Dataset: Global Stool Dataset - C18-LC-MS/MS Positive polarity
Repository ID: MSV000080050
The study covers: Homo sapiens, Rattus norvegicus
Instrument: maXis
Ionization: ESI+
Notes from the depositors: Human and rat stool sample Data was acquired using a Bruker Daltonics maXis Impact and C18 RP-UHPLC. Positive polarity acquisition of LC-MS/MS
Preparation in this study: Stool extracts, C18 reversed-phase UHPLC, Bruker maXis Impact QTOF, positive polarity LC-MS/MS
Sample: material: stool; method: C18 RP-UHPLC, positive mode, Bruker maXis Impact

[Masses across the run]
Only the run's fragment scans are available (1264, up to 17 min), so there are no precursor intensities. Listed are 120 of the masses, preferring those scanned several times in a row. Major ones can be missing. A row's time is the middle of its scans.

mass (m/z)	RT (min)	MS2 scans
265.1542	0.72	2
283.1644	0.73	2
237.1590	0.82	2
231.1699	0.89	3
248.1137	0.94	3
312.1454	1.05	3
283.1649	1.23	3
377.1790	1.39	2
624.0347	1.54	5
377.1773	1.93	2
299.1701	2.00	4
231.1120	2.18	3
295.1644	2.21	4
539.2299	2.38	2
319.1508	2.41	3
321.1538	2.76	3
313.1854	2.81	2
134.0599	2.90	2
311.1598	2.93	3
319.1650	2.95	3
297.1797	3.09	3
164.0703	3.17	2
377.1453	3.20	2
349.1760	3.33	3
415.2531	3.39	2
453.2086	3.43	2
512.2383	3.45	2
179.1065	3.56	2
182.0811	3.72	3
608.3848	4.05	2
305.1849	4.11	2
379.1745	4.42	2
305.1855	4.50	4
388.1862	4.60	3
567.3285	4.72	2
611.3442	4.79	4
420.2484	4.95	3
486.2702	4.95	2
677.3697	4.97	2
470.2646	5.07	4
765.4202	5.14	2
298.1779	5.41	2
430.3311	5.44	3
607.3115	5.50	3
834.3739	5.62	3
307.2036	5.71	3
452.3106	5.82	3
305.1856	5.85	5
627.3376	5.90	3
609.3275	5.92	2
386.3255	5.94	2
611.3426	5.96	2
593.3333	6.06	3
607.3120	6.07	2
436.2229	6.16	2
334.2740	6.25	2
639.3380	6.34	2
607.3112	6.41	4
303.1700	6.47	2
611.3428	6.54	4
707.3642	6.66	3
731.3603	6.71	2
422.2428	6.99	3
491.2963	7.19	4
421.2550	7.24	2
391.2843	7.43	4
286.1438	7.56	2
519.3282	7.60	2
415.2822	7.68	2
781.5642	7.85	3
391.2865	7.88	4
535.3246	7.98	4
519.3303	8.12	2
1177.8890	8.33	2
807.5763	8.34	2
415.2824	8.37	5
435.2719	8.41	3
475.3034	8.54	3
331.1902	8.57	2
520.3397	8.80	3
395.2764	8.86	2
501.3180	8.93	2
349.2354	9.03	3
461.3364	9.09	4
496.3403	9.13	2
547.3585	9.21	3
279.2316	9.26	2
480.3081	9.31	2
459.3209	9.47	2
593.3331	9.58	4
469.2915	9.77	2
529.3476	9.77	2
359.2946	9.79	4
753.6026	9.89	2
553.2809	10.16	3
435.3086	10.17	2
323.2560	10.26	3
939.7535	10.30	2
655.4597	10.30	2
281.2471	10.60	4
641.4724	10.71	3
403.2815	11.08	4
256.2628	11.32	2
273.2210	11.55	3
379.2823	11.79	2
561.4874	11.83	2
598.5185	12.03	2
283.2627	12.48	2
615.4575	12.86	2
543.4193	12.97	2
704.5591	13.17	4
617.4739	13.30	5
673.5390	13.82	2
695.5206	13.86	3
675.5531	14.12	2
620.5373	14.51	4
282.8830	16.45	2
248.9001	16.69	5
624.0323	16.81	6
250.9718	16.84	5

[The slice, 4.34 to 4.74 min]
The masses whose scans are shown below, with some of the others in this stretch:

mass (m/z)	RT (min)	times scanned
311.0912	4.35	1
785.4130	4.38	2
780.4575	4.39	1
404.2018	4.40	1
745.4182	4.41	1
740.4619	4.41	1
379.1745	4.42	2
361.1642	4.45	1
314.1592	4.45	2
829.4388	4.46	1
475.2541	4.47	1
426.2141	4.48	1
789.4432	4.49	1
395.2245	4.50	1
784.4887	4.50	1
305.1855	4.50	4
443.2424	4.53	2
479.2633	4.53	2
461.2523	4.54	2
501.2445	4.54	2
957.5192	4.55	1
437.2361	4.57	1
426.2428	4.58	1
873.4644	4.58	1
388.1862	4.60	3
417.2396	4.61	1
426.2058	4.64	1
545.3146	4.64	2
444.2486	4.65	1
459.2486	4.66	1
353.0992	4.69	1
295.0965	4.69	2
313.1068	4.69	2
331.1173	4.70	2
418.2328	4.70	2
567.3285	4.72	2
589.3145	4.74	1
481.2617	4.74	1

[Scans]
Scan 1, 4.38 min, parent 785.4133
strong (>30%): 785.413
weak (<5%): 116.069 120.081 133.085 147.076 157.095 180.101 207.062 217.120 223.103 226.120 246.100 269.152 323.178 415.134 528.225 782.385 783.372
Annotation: Small ions: 120.081 C8H10N+, 116.069 C5H10NO2+.

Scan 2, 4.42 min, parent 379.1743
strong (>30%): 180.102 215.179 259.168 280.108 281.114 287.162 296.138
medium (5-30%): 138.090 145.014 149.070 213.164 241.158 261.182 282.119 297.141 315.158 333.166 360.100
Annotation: Mass differences fit CH2O2 to 333.166, CH2O2 + H2O to 315.158.

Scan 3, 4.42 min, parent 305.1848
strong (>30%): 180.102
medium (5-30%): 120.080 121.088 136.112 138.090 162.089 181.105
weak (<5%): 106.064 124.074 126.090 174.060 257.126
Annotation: Best ion formula, uncertain: C17H25N2O3+. This scan alone may not settle the call. Estimated probability 0.77.
Peaks:
- m/z 120.080 C8H10N+
- m/z 136.112 C9H14N+
- m/z 138.090 C8H12NO+

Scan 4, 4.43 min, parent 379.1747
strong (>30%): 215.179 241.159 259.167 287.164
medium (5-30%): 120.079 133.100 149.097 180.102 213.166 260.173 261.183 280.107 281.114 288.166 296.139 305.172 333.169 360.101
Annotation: Mass differences fit CH2O2 to 333.169, C2H2O3 to 305.172. Small ions: 149.097 C10H13O+.

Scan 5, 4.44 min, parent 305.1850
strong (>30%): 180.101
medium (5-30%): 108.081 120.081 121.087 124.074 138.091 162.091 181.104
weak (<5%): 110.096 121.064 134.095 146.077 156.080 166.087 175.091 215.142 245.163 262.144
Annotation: Best ion formula, uncertain: C17H25N2O3+. This scan alone may not settle the call. Estimated probability 0.88.
Peaks:
- m/z 108.081 C7H10N+
- m/z 110.096 C7H12N+
- m/z 120.081 C8H10N+
- m/z 121.087 C5H13O3+
- m/z 124.074 C7H10NO+
- m/z 134.095 C9H12N+
- m/z 138.091 C8H12NO+
- m/z 156.080 C11H10N+
- m/z 162.091 C10H12NO+
- m/z 245.163 C15H21N2O+
- m/z 262.144 C15H20NO3+

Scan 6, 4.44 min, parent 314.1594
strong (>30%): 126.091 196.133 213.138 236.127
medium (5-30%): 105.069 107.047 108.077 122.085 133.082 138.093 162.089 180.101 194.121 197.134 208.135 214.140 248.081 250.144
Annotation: Best ion formula, uncertain: C15H24NO6+. This scan alone may not settle the call. Estimated probability 0.89.
Peaks:
- m/z 105.069 C8H9+
- m/z 126.091 C7H12NO+
- m/z 196.133 C11H18NO2+
- m/z 208.135 C12H18NO2+
- m/z 236.127 C13H18NO3+
- m/z 250.144 C14H20NO3+

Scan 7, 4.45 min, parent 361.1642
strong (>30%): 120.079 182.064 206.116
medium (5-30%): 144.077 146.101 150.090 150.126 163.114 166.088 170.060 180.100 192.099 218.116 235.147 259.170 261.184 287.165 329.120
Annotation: Mass differences fit C2H2O3 to 287.165.

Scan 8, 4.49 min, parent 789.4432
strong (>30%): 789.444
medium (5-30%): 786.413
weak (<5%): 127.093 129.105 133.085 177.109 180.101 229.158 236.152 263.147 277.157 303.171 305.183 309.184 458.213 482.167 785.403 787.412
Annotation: Best ion formula, uncertain: C34H70NaO18+. This ion alone may not settle the call.

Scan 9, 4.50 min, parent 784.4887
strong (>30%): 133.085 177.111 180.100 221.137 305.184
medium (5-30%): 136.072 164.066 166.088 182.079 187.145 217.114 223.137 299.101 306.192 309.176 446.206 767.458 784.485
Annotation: Best ion formula, uncertain: C34H74NO18+. Estimated probability 0.73.
Peaks:
- m/z 133.085 C6H13O3+
- m/z 177.111 C8H17O4+
- m/z 182.079 C9H12NO3+
- m/z 221.137 C10H21O5+
- m/z 306.192 C14H28NO6+
- m/z 767.458 C34H71O18+
- m/z 784.485 precursor

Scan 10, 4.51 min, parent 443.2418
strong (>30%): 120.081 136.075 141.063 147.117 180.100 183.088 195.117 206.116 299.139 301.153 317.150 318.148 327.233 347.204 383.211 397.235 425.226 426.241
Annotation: Mass differences fit CH2O2 to 397.235. Small ions: 147.117 C11H15+, 120.081 C8H10N+.

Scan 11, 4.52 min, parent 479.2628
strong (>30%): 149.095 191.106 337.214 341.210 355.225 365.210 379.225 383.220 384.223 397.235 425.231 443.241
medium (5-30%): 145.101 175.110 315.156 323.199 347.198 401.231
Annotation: C26H39O8+; most likely C26H38O8 as [M+H]+. No structure assigned. Estimated probability 0.80.
Ranked candidates for C26H38O8 [M+H]+:
- 23% C=C1CC2C(C)(CCC(=O)O)C(C(C)(C)O)CCC2(C)C2C(=O)OC(C)(C(=O)OC)C(=O)C12C
- 16% C=C1CC2C(C)(CCC(=O)O)C(C(C)(C)O)CCC2(C)C2(C(=O)OC)C(=O)C(C)(O)C(=O)C12C
- 61% not listed
Peaks:
- m/z 145.101 C11H13+
- m/z 149.095 C10H13O+
- m/z 175.110 C12H15O+
- m/z 191.106 C12H15O2+
- m/z 315.156 C19H23O4+
- m/z 337.214 C23H29O2+
- m/z 341.210 C22H29O3+
- m/z 347.198 C24H27O2+
- m/z 355.225 C23H31O3+
- m/z 365.210 C24H29O3+
- m/z 379.225 C25H31O3+
- m/z 383.220 C24H31O4+
- m/z 397.235 C25H33O4+
- m/z 401.231 C24H33O5+
- m/z 425.231 C26H33O5+
- m/z 443.241 C26H35O6+

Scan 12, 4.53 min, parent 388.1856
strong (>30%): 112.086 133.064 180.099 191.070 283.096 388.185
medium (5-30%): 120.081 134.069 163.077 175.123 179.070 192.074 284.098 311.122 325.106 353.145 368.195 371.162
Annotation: C20H26N3O5+; most likely C20H25N3O5 as [M+H]+. No structure assigned. This scan alone may not settle the call. Estimated probability 0.79.
Peaks:
- m/z 112.086 C5H10N3+
- m/z 120.081 C8H10N+
- m/z 133.064 C9H9O+
- m/z 175.123 C11H15N2+
- m/z 179.070 C10H11O3+
- m/z 191.070 C11H11O3+
- m/z 283.096 C17H15O4+
- m/z 371.162 C20H23N2O5+
- m/z 388.185 precursor

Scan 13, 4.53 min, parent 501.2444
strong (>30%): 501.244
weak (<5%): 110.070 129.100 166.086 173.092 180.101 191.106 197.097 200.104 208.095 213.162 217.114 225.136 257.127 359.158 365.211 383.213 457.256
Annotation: Appears at about the same time as scan 11, and the two masses fit one molecule, C26H38O8, as [M+H]+ there and [M+Na]+ here. So this ion is probably C26H38NaO8+.

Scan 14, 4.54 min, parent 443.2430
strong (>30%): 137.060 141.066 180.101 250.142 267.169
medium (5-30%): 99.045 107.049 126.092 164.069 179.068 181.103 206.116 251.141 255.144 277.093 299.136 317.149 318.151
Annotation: Best ion formula, uncertain: C26H35O6+. This ion alone may not settle the call. Some main peaks are unassigned, so the spectrum may be mixed.

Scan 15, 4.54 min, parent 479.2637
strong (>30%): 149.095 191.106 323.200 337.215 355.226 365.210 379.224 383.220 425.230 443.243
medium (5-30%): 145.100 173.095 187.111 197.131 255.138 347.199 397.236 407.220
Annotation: C26H39O8+; most likely C26H38O8 as [M+H]+. No structure assigned. Estimated probability 0.80.
Ranked candidates for C26H38O8 [M+H]+:
- 23% C=C1CC2C(C)(CCC(=O)O)C(C(C)(C)O)CCC2(C)C2C(=O)OC(C)(C(=O)OC)C(=O)C12C
- 16% C=C1CC2C(C)(CCC(=O)O)C(C(C)(C)O)CCC2(C)C2(C(=O)OC)C(=O)C(C)(O)C(=O)C12C
- 61% not listed
Peaks:
- m/z 145.100 C11H13+
- m/z 149.095 C10H13O+
- m/z 173.095 C12H13O+
- m/z 187.111 C13H15O+
- m/z 191.106 C12H15O2+
- m/z 197.131 C15H17+
- m/z 255.138 C17H19O2+
- m/z 337.215 C23H29O2+
- m/z 347.199 C24H27O2+
- m/z 355.226 C23H31O3+
- m/z 365.210 C24H29O3+
- m/z 379.224 C25H31O3+
- m/z 383.220 C24H31O4+
- m/z 397.236 C25H33O4+
- m/z 407.220 C26H31O4+
- m/z 425.230 C26H33O5+
- m/z 443.243 C26H35O6+

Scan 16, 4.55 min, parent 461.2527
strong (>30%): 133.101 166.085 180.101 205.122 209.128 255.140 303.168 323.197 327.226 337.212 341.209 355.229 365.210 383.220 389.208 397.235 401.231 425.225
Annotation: Best ion formula, uncertain: C26H37O7+. Estimated probability 0.76.
Peaks:
- m/z 133.101 C10H13+
- m/z 205.122 C13H17O2+
- m/z 255.140 C17H19O2+
- m/z 323.197 C22H27O2+
- m/z 337.212 C23H29O2+
- m/z 341.209 C22H29O3+
- m/z 355.229 C23H31O3+
- m/z 365.210 C24H29O3+
- m/z 383.220 C24H31O4+
- m/z 389.208 C26H29O3+
- m/z 397.235 C25H33O4+
- m/z 401.231 C24H33O5+

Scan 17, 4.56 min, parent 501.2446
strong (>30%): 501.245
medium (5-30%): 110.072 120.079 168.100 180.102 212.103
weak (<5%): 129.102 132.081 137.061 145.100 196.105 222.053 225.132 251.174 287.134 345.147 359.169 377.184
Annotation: Comes out with scan 11, and the two masses fit one molecule, C26H38O8, as [M+H]+ there and [M+Na]+ here. Without that clue: Small ions: 132.081 C9H10N+.

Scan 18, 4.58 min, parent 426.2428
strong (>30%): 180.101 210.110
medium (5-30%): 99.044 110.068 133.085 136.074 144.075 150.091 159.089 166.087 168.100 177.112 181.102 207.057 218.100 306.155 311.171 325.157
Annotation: Tentative formulas, best first: C21H36N3O4S+ 0.11.

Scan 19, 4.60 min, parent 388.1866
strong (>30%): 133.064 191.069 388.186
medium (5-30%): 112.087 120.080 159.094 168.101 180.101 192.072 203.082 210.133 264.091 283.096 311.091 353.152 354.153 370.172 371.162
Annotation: Best ion formula, uncertain: C20H26N3O5+. Estimated probability 0.66.
Peaks:
- m/z 112.087 C5H10N3+
- m/z 120.080 C8H10N+
- m/z 133.064 C9H9O+
- m/z 168.101 C9H14NO2+
- m/z 191.069 C11H11O3+
- m/z 203.082 C11H11N2O2+
- m/z 210.133 C8H20NO5+
- m/z 283.096 C17H15O4+
- m/z 353.152 C20H21N2O4+
- m/z 370.172 C20H24N3O4+
- m/z 371.162 C20H23N2O5+
- m/z 388.186 precursor

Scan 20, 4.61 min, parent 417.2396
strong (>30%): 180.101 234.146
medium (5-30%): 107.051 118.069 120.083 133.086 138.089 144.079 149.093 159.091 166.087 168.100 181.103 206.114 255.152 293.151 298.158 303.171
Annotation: No confident match or formula.

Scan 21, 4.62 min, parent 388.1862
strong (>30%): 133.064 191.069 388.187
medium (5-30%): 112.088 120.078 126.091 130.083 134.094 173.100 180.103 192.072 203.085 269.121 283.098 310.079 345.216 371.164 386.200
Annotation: Best ion formula, uncertain: C20H26N3O5+. Estimated probability 0.55.
Peaks:
- m/z 112.088 C5H10N3+
- m/z 126.091 C7H12NO+
- m/z 133.064 C9H9O+
- m/z 191.069 C11H11O3+
- m/z 203.085 C16H11+
- m/z 283.098 C17H15O4+
- m/z 388.187 precursor

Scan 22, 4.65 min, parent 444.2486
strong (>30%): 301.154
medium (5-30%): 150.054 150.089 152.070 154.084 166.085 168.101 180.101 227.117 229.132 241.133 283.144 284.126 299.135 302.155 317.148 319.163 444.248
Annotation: C24H34N3O5+; most likely C24H33N3O5 as [M+H]+. No structure assigned. Estimated probability 0.88. Class: Tetrapyrroles and derivatives.
Peaks:
- m/z 150.054 C8H8NO2+
- m/z 152.070 C8H10NO2+
- m/z 166.085 C9H12NO2+
- m/z 168.101 C9H14NO2+
- m/z 227.117 C14H15N2O+
- m/z 229.132 C14H17N2O+
- m/z 241.133 C15H17N2O+
- m/z 283.144 C17H19N2O2+
- m/z 284.126 C17H18NO3+
- m/z 301.154 C17H21N2O3+
- m/z 317.148 C17H21N2O4+
- m/z 319.163 C17H23N2O4+
- m/z 444.248 precursor

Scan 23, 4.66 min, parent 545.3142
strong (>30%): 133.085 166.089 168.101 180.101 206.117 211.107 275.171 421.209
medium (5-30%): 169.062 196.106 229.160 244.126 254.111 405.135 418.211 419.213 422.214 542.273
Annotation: Not annotated.

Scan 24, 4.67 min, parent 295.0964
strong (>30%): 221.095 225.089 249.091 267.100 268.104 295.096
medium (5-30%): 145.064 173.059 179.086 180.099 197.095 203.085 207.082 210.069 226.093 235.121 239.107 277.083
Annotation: Ion formula C18H15O4+; adduct and structure open. Estimated probability 1.00.
Peaks:
- m/z 145.064 C10H9O+
- m/z 173.059 C11H9O2+
- m/z 179.086 C14H11+
- m/z 197.095 C14H13O+
- m/z 203.085 C16H11+
- m/z 221.095 C16H13O+
- m/z 225.089 C15H13O2+
- m/z 239.107 C16H15O2+
- m/z 249.091 C17H13O2+
- m/z 267.100 C17H15O3+
- m/z 277.083 C18H13O3+
- m/z 295.096 precursor

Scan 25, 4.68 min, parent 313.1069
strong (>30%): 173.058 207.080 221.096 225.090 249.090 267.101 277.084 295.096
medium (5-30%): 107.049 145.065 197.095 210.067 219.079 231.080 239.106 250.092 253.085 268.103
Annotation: C18H17O5+; most likely C18H16O5 as [M+H]+. No structure assigned. Estimated probability 0.90.
Peaks:
- m/z 107.049 C7H7O+
- m/z 145.065 C10H9O+
- m/z 173.058 C11H9O2+
- m/z 197.095 C14H13O+
- m/z 207.080 C15H11O+
- m/z 219.079 C16H11O+
- m/z 221.096 C16H13O+
- m/z 225.090 C15H13O2+
- m/z 231.080 C17H11O+
- m/z 239.106 C16H15O2+
- m/z 249.090 C17H13O2+
- m/z 253.085 C16H13O3+
- m/z 267.101 C17H15O3+
- m/z 277.084 C18H13O3+
- m/z 295.096 C18H15O4+

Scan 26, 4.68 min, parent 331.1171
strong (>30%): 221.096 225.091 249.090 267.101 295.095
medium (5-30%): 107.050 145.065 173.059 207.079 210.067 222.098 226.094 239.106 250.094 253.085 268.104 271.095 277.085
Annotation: C18H19O6+; most likely C18H18O6 as [M+H]+. No structure assigned. Estimated probability 1.00.
Peaks:
- m/z 107.050 C7H7O+
- m/z 145.065 C10H9O+
- m/z 173.059 C11H9O2+
- m/z 207.079 C15H11O+
- m/z 221.096 C16H13O+
- m/z 225.091 C15H13O2+
- m/z 239.106 C16H15O2+
- m/z 249.090 C17H13O2+
- m/z 253.085 C16H13O3+
- m/z 267.101 C17H15O3+
- m/z 271.095 C16H15O4+
- m/z 277.085 C18H13O3+
- m/z 295.095 C18H15O4+

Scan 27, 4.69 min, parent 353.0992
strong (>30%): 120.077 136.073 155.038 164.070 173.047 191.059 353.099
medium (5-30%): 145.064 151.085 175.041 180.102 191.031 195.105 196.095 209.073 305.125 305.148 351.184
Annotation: Comes out with scan 26, and together they fit one molecule, C18H18O6, as [M+H]+ there and [M+Na]+ here. That would make the ion C18H18NaO6+.

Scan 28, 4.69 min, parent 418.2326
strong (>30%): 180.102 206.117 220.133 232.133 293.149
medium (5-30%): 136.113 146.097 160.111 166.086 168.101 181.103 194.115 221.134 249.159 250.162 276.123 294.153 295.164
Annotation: Best ion formula, uncertain: C22H32N3O5+. Estimated probability 0.56.
Peaks:
- m/z 136.113 C9H14N+
- m/z 146.097 C10H12N+
- m/z 160.111 C11H14N+
- m/z 166.086 C9H12NO2+
- m/z 168.101 C9H14NO2+
- m/z 206.117 C12H16NO2+
- m/z 220.133 C13H18NO2+
- m/z 232.133 C14H18NO2+
- m/z 249.159 C14H21N2O2+
- m/z 276.123 C15H18NO4+
- m/z 293.149 C15H21N2O4+
- m/z 295.164 C15H23N2O4+

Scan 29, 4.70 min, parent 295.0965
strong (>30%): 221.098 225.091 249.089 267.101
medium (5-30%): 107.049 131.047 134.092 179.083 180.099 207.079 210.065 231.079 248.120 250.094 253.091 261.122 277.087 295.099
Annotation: Elutes with scan 25, and together they fit one molecule, C18H16O5, as [M+H]+ there and [M+H-H2O]+ here. The ion is then C18H15O4+.

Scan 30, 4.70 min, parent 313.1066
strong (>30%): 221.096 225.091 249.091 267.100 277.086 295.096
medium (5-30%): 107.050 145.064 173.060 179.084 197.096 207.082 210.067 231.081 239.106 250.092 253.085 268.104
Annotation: Comes out with scan 26, and the two masses fit one molecule, C18H18O6, as [M+H]+ there and [M+H-H2O]+ here. The ion is then C18H17O5+.
Peaks:
- m/z 107.050 C7H7O+
- m/z 145.064 C10H9O+
- m/z 173.060 C11H9O2+
- m/z 179.084 C14H11+
- m/z 197.096 C14H13O+
- m/z 207.082 C15H11O+
- m/z 221.096 C16H13O+
- m/z 225.091 C15H13O2+
- m/z 231.081 C17H11O+
- m/z 239.106 C16H15O2+
- m/z 249.091 C17H13O2+
- m/z 253.085 C16H13O3+
- m/z 267.100 C17H15O3+
- m/z 277.086 C18H13O3+
- m/z 295.096 C18H15O4+

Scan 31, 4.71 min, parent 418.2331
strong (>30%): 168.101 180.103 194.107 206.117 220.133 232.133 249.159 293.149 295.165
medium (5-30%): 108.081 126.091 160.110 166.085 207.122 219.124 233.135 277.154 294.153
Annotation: Tentative formulas, best first: C22H32N3O5+ 0.14. Small ions: 108.081 C7H10N+.

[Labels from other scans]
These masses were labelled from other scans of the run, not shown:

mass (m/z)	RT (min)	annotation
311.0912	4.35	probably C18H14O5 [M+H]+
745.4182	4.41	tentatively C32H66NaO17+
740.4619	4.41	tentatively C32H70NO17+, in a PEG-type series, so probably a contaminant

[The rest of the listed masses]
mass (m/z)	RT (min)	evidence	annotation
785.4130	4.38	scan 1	unassigned
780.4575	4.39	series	probably a PEG-type polymer or detergent, one of a series with steps of C2H4O
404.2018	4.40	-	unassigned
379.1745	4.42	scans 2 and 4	unassigned
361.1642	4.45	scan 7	unassigned
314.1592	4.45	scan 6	tentatively C15H24NO6+
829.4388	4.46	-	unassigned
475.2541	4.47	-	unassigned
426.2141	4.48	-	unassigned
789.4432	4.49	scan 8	tentatively C34H70NaO18+
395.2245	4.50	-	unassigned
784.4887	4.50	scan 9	tentatively C34H74NO18+, in a PEG-type series, so probably a contaminant
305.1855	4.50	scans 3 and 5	tentatively C17H25N2O3+
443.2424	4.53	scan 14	tentatively C26H35O6+ (the spectrum may be mixed)
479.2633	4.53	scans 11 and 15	probably C26H38O8 [M+H]+
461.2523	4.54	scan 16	tentatively C26H37O7+
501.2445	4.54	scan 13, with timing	probably [M+Na]+ of the molecule that gives 479.2633 (C26H38O8)
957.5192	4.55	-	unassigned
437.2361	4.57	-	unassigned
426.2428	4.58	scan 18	unassigned
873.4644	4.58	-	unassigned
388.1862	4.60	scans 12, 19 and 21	probably C20H25N3O5 [M+H]+
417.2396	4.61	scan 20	unassigned
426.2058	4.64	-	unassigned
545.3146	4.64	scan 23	unassigned
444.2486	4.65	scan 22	probably C24H33N3O5 [M+H]+
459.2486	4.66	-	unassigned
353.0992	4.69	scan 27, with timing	probably [M+Na]+ of the molecule that gives 331.1173 (C18H18O6)
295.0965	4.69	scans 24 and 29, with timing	probably [M+H-2H2O]+ of the molecule that gives 331.1173 (C18H18O6)
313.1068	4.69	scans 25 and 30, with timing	probably [M+H-H2O]+ of the molecule that gives 331.1173 (C18H18O6)
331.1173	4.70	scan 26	probably C18H18O6 [M+H]+
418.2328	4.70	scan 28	tentatively C22H32N3O5+
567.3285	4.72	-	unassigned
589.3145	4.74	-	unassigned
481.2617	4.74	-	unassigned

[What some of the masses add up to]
- At 4.53 min, 2 masses probably come from one molecule, C26H38O8: 479.2633 [M+H]+ and 501.2445 [M+Na]+.
- At 4.70 min, 4 masses probably come from one molecule, C18H18O6: 331.1173 [M+H]+, 353.0992 [M+Na]+, 313.1068 [M+H-H2O]+ and 295.0965 [M+H-2H2O]+.